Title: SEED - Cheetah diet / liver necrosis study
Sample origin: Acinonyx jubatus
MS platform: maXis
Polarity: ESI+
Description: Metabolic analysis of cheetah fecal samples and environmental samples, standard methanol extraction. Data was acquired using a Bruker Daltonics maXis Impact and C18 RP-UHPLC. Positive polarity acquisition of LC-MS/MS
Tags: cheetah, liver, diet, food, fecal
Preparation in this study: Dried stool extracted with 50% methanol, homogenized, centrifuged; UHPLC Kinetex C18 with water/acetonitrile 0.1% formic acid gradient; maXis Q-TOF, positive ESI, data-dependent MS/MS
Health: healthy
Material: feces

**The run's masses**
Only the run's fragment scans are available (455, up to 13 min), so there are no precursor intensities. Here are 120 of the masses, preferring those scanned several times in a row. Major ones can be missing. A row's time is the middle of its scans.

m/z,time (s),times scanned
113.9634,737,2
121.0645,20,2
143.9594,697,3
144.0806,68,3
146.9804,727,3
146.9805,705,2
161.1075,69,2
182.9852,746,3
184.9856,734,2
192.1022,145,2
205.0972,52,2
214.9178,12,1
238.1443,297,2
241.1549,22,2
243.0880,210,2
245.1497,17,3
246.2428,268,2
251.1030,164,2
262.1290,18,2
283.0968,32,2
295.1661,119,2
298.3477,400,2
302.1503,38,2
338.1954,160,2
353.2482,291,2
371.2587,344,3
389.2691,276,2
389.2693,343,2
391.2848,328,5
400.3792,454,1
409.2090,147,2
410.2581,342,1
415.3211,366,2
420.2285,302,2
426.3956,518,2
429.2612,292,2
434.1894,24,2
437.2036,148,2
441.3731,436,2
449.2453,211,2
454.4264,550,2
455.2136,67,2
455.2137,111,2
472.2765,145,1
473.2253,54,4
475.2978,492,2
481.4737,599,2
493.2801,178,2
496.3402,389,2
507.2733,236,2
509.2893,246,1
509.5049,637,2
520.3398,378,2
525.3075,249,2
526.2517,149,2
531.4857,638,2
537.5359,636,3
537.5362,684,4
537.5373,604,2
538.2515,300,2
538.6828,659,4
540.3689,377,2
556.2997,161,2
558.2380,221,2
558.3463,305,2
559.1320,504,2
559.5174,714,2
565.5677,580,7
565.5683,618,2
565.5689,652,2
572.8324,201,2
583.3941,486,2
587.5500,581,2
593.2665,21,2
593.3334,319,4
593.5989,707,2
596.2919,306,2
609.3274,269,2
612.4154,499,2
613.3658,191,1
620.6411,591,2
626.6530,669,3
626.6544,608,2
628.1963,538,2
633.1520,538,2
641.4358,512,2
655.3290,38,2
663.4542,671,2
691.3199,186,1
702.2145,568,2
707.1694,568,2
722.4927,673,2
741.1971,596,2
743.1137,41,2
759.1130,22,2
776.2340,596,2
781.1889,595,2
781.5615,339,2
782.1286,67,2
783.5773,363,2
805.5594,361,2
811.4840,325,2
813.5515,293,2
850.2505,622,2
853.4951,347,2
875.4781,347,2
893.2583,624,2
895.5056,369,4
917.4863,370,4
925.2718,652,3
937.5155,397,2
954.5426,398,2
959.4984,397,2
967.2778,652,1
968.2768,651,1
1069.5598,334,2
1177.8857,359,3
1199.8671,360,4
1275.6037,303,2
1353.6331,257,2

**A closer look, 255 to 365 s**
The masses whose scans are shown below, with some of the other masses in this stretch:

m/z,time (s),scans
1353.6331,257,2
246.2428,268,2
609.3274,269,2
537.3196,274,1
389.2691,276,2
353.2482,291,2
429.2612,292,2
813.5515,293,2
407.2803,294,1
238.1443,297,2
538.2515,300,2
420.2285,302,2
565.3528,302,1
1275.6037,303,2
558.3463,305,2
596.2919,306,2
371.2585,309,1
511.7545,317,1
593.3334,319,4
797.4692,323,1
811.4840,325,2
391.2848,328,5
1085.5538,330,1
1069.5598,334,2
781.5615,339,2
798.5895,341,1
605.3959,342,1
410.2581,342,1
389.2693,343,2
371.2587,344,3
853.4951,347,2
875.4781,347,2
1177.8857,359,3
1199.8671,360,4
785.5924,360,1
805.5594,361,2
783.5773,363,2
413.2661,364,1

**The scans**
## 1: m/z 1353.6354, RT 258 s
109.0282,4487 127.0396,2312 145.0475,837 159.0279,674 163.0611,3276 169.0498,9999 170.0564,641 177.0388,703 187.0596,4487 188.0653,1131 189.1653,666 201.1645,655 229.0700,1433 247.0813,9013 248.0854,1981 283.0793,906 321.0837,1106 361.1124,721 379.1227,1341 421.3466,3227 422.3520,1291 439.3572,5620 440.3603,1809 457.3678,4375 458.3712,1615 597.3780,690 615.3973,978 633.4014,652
Best ion formula, uncertain: C63H101O31+. Confidence 0.89.
Peaks: 457.3678 = C30H49O3+; 439.3572 = C30H47O2+; 421.3466 = C30H45O+; 379.1227 = C15H23O11+; 361.1124 = C15H21O10+; 247.0813 = C10H15O7+; 229.0700 = C10H13O6+; 201.1645 = C15H21+; 187.0596 = C8H11O5+; 177.0388 = C6H9O6+; 169.0498 = C8H9O4+; 163.0611 = C6H11O5+; 159.0279 = C6H7O5+; 127.0396 = C6H7O3+; 109.0282 = C6H5O2+

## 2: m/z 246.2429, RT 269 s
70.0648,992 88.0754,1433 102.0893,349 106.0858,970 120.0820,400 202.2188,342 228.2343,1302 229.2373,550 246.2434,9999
The ion is C14H32NO2+. A better scan would help confirm this. Confidence 0.98.
Peaks: 246.2434 = precursor; 106.0858 = C4H12NO2+ (loss of C10H20); 88.0754 = C4H10NO+ (loss of C10H22O); 70.0648 = C4H8N+

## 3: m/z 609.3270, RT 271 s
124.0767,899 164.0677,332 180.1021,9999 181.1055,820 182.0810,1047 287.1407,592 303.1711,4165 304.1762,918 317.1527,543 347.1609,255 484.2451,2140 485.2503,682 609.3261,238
C33H45N4O7+; most likely C33H44N4O7 as [M+H]+. No structure assigned. Confidence 0.87.
Peaks: 609.3261 = precursor; 484.2451 = C26H34N3O6+ (loss of C7H11NO); 317.1527 = C22H21O2+; 303.1711 = C17H23N2O3+; 182.0810 = C9H12NO3+; 180.1021 = C10H14NO2+; 124.0767 = C7H10NO+

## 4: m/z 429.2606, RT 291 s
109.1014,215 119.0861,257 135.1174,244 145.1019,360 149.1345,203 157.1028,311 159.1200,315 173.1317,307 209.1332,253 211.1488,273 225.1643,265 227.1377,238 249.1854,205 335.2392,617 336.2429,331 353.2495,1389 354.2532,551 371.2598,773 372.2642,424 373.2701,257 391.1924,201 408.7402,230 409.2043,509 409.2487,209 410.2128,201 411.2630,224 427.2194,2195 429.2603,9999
The ion is C24H38NaO5+.

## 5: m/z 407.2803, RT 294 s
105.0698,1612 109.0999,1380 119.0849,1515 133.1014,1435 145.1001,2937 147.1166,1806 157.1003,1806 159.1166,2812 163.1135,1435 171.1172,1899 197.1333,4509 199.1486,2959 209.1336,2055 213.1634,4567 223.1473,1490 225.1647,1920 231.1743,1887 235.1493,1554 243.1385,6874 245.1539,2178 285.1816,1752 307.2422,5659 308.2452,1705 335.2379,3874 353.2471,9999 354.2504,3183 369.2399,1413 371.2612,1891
[M+H]+, C24H38O5, C(CC(C)C1CCC2C3C(O)CC4CC(O)CCC4(C)C3CC(=O)C12C)C(=O)O, 3-alpha-7-beta-12-keto [level 2].
Peaks: 353.2471 = C24H33O2+ (loss of 3 H2O); 335.2379 = C24H31O+; 307.2422 = C23H31+; 245.1539 = C16H21O2+ (loss of C8H18O3); 231.1743 = C16H23O+ (loss of C8H16O4); 213.1634 = C16H21+ (loss of C8H18O5); 199.1486 = C15H19+; 197.1333 = C15H17+; 171.1172 = C13H15+; 159.1166 = C12H15+; 157.1003 = C12H13+; 147.1166 = C11H15+; 133.1014 = C10H13+; 119.0849 = C9H11+; 105.0698 = C8H9+

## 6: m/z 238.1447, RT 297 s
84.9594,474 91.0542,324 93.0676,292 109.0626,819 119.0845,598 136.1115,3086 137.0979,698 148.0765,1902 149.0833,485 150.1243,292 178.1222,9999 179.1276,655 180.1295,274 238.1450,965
C13H20NO3+; most likely C13H19NO3 as [M+H]+. No structure assigned. Confidence 0.85.
Peaks: 238.1450 = precursor; 178.1222 = C11H16NO+ (loss of C2H4O2); 148.0765 = C9H10NO+ (loss of C4H10O2); 136.1115 = C9H14N+ (loss of C4H6O3)

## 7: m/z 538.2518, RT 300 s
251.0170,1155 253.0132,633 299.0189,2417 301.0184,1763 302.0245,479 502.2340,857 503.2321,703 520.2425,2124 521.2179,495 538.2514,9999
Best ion formula, uncertain: C30H34F2N3O4+. A better scan would help confirm this. Confidence 0.83.
Peaks: 538.2514 = precursor; 520.2425 = C30H32F2N3O3+ (loss of H2O); 503.2321 = C30H32FN2O4+ (loss of H2FN)
Possible structures for C30H33F2N3O4 [M+H]+ (probability): CC(C)(O)c1ccc(CN2CCC(c3ccc4ncc(C5CCC(=O)NC5=O)cc4c3F)C(C)(O)C2)cc1F 0.23; Cc1cccc(C(F)F)c1Oc1ccc(C(C)(C)O)cc1-c1cn(C)c(=O)c2[nH]c(C(=O)NC(C)(C)C)cc12 0.05; other 0.72

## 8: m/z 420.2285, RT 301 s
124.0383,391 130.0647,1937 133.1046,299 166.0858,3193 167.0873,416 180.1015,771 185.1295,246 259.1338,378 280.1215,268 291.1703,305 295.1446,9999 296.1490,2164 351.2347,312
Best ion formula, uncertain: C25H30N3O3+. Confidence 0.61.
Peaks: 295.1446 = C18H19N2O2+ (loss of C7H11NO); 180.1015 = C10H14NO2+; 166.0858 = C9H12NO2+; 130.0647 = C9H8N+

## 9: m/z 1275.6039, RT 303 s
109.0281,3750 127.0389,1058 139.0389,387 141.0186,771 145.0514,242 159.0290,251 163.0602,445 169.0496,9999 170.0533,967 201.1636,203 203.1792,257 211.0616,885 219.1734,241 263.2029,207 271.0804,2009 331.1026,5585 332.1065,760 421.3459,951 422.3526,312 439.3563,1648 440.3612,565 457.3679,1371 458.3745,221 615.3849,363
[M+H]+ of C61H94O28; probably Soyasaponin Af, CC(=O)OCC1OC(OC2C(O)COC(OC3C(O)C(C)(C)CC4C5=CCC6C7(C)CCC(OC8OC(C(=O)O)C(O)C(O)C8OC8OC(CO)C(O)C(O)C8O)C(C)(CO)C7CCC6(C)C5(C)CCC43C)C2O)C(OC(C)=O)C(OC(C)=O)C1OC(C)=O or a near isomer. Confidence 0.78. Likely class: Organooxygen compounds.
Peaks: 457.3679 = C30H49O3+; 439.3563 = C30H47O2+; 421.3459 = C30H45O+; 331.1026 = C14H19O9+; 271.0804 = C12H15O7+; 169.0496 = C8H9O4+; 163.0602 = C6H11O5+; 141.0186 = C6H5O4+; 127.0389 = C6H7O3+; 109.0281 = C6H5O2+

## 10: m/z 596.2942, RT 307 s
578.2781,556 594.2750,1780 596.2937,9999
Best ion formula, uncertain: C26H46NO14+. A better scan would help confirm this.

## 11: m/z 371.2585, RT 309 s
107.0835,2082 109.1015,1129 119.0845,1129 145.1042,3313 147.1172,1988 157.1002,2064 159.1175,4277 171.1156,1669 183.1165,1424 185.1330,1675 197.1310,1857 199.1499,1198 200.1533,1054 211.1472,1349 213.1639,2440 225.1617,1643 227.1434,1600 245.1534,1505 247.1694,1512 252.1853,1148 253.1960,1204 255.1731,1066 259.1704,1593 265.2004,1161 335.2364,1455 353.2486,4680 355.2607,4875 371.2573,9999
The ion is C24H35O3+. Confidence 1.00.
Peaks: 371.2573 = precursor; 353.2486 = C24H33O2+ (loss of H2O); 335.2364 = C24H31O+ (loss of 2 H2O); 259.1704 = C17H23O2+ (loss of C7H12O); 253.1960 = C19H25+ (loss of C5H10O3); 247.1694 = C16H23O2+ (loss of C8H12O); 245.1534 = C16H21O2+ (loss of C8H14O); 227.1434 = C16H19O+ (loss of C8H16O2); 213.1639 = C16H21+ (loss of C8H14O3); 211.1472 = C16H19+ (loss of C8H16O3); 185.1330 = C14H17+ (loss of C10H18O3); 183.1165 = C14H15+ (loss of C10H20O3); 159.1175 = C12H15+; 147.1172 = C11H15+; 109.1015 = C8H13+

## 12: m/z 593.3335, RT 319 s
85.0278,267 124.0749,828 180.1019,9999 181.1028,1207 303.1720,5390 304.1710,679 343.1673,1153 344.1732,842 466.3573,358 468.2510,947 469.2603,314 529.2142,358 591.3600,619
[M+H]+ of C33H44N4O6; best candidate, uncertain: Urobilinogen, CCC1=C(C)C(Cc2[nH]c(Cc3[nH]c(CC4NC(=O)C(C)=C4CC)c(C)c3CCC(=O)O)c(CCC(=O)O)c2C)NC1=O. Confidence 0.69.
Peaks: 343.1673 = C22H21N3O+•; 303.1720 = C20H21N3+•; 180.1019 = C10H14NO2+; 124.0749 = C7H10NO+
Possible structures for C33H44N4O6 [M+H]+ (probability): Urobilinogen, CCC1=C(C)C(Cc2[nH]c(Cc3[nH]c(CC4NC(=O)C(C)=C4CC)c(C)c3CCC(=O)O)c(CCC(=O)O)c2C)NC1=O 0.69; CCC1=C(C)C(Cc2[nH]c(Cc3[nH]c(CC4NC(=O)C(CC)=C4C)c(C)c3CCC(=O)O)c(CCC(=O)O)c2C)NC1=O 0.06; other 0.25

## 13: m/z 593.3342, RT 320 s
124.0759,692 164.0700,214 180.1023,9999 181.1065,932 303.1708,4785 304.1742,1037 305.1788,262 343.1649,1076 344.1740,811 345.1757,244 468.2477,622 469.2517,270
[M+H]+ of C33H44N4O6; best candidate, uncertain: Urobilinogen, CCC1=C(C)C(Cc2[nH]c(Cc3[nH]c(CC4NC(=O)C(C)=C4CC)c(C)c3CCC(=O)O)c(CCC(=O)O)c2C)NC1=O. Confidence 0.69.
Peaks: 468.2477 = C26H34N3O5+ (loss of C7H11NO); 343.1649 = C19H23N2O4+; 303.1708 = C17H23N2O3+; 180.1023 = C10H14NO2+; 124.0759 = C7H10NO+
Possible structures for C33H44N4O6 [M+H]+ (probability): Urobilinogen, CCC1=C(C)C(Cc2[nH]c(Cc3[nH]c(CC4NC(=O)C(C)=C4CC)c(C)c3CCC(=O)O)c(CCC(=O)O)c2C)NC1=O 0.69; CCC1=C(C)C(Cc2[nH]c(Cc3[nH]c(CC4NC(=O)C(CC)=C4C)c(C)c3CCC(=O)O)c(CCC(=O)O)c2C)NC1=O 0.06; other 0.25

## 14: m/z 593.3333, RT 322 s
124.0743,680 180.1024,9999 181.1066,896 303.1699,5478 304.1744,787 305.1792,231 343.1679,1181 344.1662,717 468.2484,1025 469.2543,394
[M+H]+ of C33H44N4O6; best candidate, uncertain: Urobilinogen, CCC1=C(C)C(Cc2[nH]c(Cc3[nH]c(CC4NC(=O)C(C)=C4CC)c(C)c3CCC(=O)O)c(CCC(=O)O)c2C)NC1=O. Confidence 0.69.
Peaks: 468.2484 = C26H34N3O5+ (loss of C7H11NO); 303.1699 = C17H23N2O3+; 180.1024 = C10H14NO2+
Possible structures for C33H44N4O6 [M+H]+ (probability): Urobilinogen, CCC1=C(C)C(Cc2[nH]c(Cc3[nH]c(CC4NC(=O)C(C)=C4CC)c(C)c3CCC(=O)O)c(CCC(=O)O)c2C)NC1=O 0.69; CCC1=C(C)C(Cc2[nH]c(Cc3[nH]c(CC4NC(=O)C(CC)=C4C)c(C)c3CCC(=O)O)c(CCC(=O)O)c2C)NC1=O 0.06; other 0.25

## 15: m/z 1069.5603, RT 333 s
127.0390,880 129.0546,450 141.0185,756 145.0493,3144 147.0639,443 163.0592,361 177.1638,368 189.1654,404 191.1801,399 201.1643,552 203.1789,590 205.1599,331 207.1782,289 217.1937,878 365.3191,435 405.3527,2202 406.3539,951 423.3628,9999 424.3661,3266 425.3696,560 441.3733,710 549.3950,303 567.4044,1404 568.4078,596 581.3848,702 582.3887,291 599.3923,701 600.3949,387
[M+H]+ of C54H84O21; probably Soyasaponin bg, CC1=C(O)C(=O)CC(OC2CC(C)(C)CC3C4=CCC5C6(C)CCC(OC7OC(C(=O)O)C(O)C(O)C7OC7OC(CO)C(O)C(O)C7OC7OC(C)C(O)C(O)C7O)C(C)(CO)C6CCC5(C)C4(C)CCC23C)O1 or a near isomer. Confidence 0.72.
Peaks: 599.3923 = C36H55O7+; 441.3733 = C30H49O2+; 423.3628 = C30H47O+; 405.3527 = C30H45+; 365.3191 = C27H41+; 203.1789 = C15H23+; 201.1643 = C15H21+; 145.0493 = C6H9O4+; 141.0185 = C6H5O4+; 129.0546 = C6H9O3+; 127.0390 = C6H7O3+

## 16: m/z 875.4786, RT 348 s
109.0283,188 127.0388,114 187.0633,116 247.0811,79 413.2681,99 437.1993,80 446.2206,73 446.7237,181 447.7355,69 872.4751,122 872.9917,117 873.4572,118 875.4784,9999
The ion is C45H72NaO15+. This ion alone may not settle the call.

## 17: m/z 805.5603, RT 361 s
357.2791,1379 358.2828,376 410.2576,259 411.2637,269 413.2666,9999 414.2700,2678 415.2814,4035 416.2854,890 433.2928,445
[M+Na]+ of C48H78O8; a weak lead is CC(CCC(=O)O)C1CCC2C3C(O)CC4CC(OC(=O)CCC(C)C5CCC6C7C(O)CC8CC(O)CCC8(C)C7CC(O)C56C)CCC4(C)C3CCC12C or something close to it. This ion alone may not settle the call. Confidence 0.51.
Peaks: 433.2928 = C24H42NaO5+; 415.2814 = C24H40NaO4+; 413.2666 = C24H38NaO4+; 357.2791 = C24H37O2+

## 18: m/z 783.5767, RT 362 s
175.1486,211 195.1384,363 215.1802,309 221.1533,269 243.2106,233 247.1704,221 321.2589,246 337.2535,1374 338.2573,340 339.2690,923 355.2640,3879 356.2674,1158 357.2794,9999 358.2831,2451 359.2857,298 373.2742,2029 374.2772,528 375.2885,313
Comes out with scan 17, and the two masses fit one molecule, C48H78O8, as [M+Na]+ there and [M+H]+ here. [M+H]+ of C48H78O8; a weak lead is CC(CCC(=O)O)C1CCC2C3C(O)CC4CC(OC(=O)CCC(C)C5CCC6C7C(O)CC8CC(O)CCC8(C)C7CC(O)C56C)CCC4(C)C3CCC12C or something close to it. Confidence 0.52.
Peaks: 373.2742 = C24H37O3+; 357.2794 = C24H37O2+; 355.2640 = C24H35O2+; 339.2690 = C24H35O+; 337.2535 = C24H33O+
Possible structures for C48H78O8 [M+H]+ (probability): CC(CCC(=O)O)C1CCC2C3C(O)CC4CC(OC(=O)CCC(C)C5CCC6C7C(O)CC8CC(O)CCC8(C)C7CC(O)C56C)CCC4(C)C3CCC12C 0.38; CC(CCC(=O)OC1CCC2(C)C(C1)CC(O)C1C2CC(O)C2(C)C(C(C)CCC(=O)O)CCC12)C1CCC2C3CCC4CC(O)CCC4(C)C3CC(O)C12C 0.10; CC(CCC(=O)OC1CCC2(C)C(C1)CC(O)C1C2CC(O)C2(C)C(C(C)CCC(=O)O)CCC12)C1CCC2C3C(O)CC4CC(O)CCC4(C)C3CCC12C 0.07; other 0.45

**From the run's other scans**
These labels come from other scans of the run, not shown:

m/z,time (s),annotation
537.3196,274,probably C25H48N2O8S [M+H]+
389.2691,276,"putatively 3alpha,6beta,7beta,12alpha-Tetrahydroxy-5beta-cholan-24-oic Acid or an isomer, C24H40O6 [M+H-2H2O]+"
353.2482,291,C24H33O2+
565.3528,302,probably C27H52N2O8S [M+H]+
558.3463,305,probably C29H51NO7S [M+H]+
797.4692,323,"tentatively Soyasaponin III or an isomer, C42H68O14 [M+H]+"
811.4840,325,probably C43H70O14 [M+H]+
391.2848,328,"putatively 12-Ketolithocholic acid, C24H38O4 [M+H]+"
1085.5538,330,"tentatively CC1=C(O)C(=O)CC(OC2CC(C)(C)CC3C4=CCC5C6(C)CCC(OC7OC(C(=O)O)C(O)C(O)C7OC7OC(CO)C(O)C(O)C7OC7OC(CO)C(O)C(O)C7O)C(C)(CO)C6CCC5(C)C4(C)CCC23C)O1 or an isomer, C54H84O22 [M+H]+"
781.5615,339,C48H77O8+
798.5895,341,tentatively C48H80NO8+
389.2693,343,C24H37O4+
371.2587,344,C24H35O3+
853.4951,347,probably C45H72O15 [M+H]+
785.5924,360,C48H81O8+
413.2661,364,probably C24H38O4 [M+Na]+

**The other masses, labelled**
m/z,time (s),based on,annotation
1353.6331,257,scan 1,tentatively C63H101O31+
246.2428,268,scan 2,probably C14H32NO2+
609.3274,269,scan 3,probably C33H44N4O7 [M+H]+
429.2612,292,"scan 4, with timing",probably [M+Na]+ of the molecule that gives 407.2803 (putatively 3-alpha-7-beta-12-keto)
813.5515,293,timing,probably [2M+H]+ of the molecule that gives 407.2803 (putatively 3-alpha-7-beta-12-keto)
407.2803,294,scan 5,"putatively 3-alpha-7-beta-12-keto, C24H38O5 [M+H]+"
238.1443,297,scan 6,probably C13H19NO3 [M+H]+
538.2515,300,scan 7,tentatively C30H34F2N3O4+
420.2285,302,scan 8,tentatively C25H30N3O3+
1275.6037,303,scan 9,"likely Soyasaponin Af or an isomer, C61H94O28 [M+H]+"
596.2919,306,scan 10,tentatively C26H46NO14+
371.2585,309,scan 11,C24H35O3+
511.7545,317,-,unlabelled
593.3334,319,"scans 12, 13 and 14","tentatively Urobilinogen, C33H44N4O6 [M+H]+"
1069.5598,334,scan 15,"likely Soyasaponin bg or an isomer, C54H84O21 [M+H]+"
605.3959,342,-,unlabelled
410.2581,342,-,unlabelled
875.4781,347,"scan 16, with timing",probably [M+Na]+ of the molecule that gives 853.4951 (C45H72O15)
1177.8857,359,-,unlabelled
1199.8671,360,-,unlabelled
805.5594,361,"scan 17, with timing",probably [M+Na]+ of the molecule that gives 783.5773 (C48H78O8)
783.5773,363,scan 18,"tentatively CC(CCC(=O)O)C1CCC2C3C(O)CC4CC(OC(=O)CCC(C)C5CCC6C7C(O)CC8CC(O)CCC8(C)C7CC(O)C56C)CCC4(C)C3CCC12C or an isomer, C48H78O8 [M+H]+"

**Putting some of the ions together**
- At 294 s, 3 masses probably come from one molecule, putatively 3-alpha-7-beta-12-keto (C24H38O5): 407.2803 [M+H]+, 429.2612 [M+Na]+ and 813.5515 [2M+H]+.
- At 347 s, 2 masses probably come from one molecule, C45H72O15: 853.4951 [M+H]+ and 875.4781 [M+Na]+.
- At 363 s, 2 masses probably come from one molecule, tentatively CC(CCC(=O)O)C1CCC2C3C(O)CC4CC(OC(=O)CCC(C)C5CCC6C7C(O)CC8CC(O)CCC8(C)C7CC(O)C56C)CCC4(C)C3CCC12C or an isomer (C48H78O8): 783.5773 [M+H]+ and 805.5594 [M+Na]+.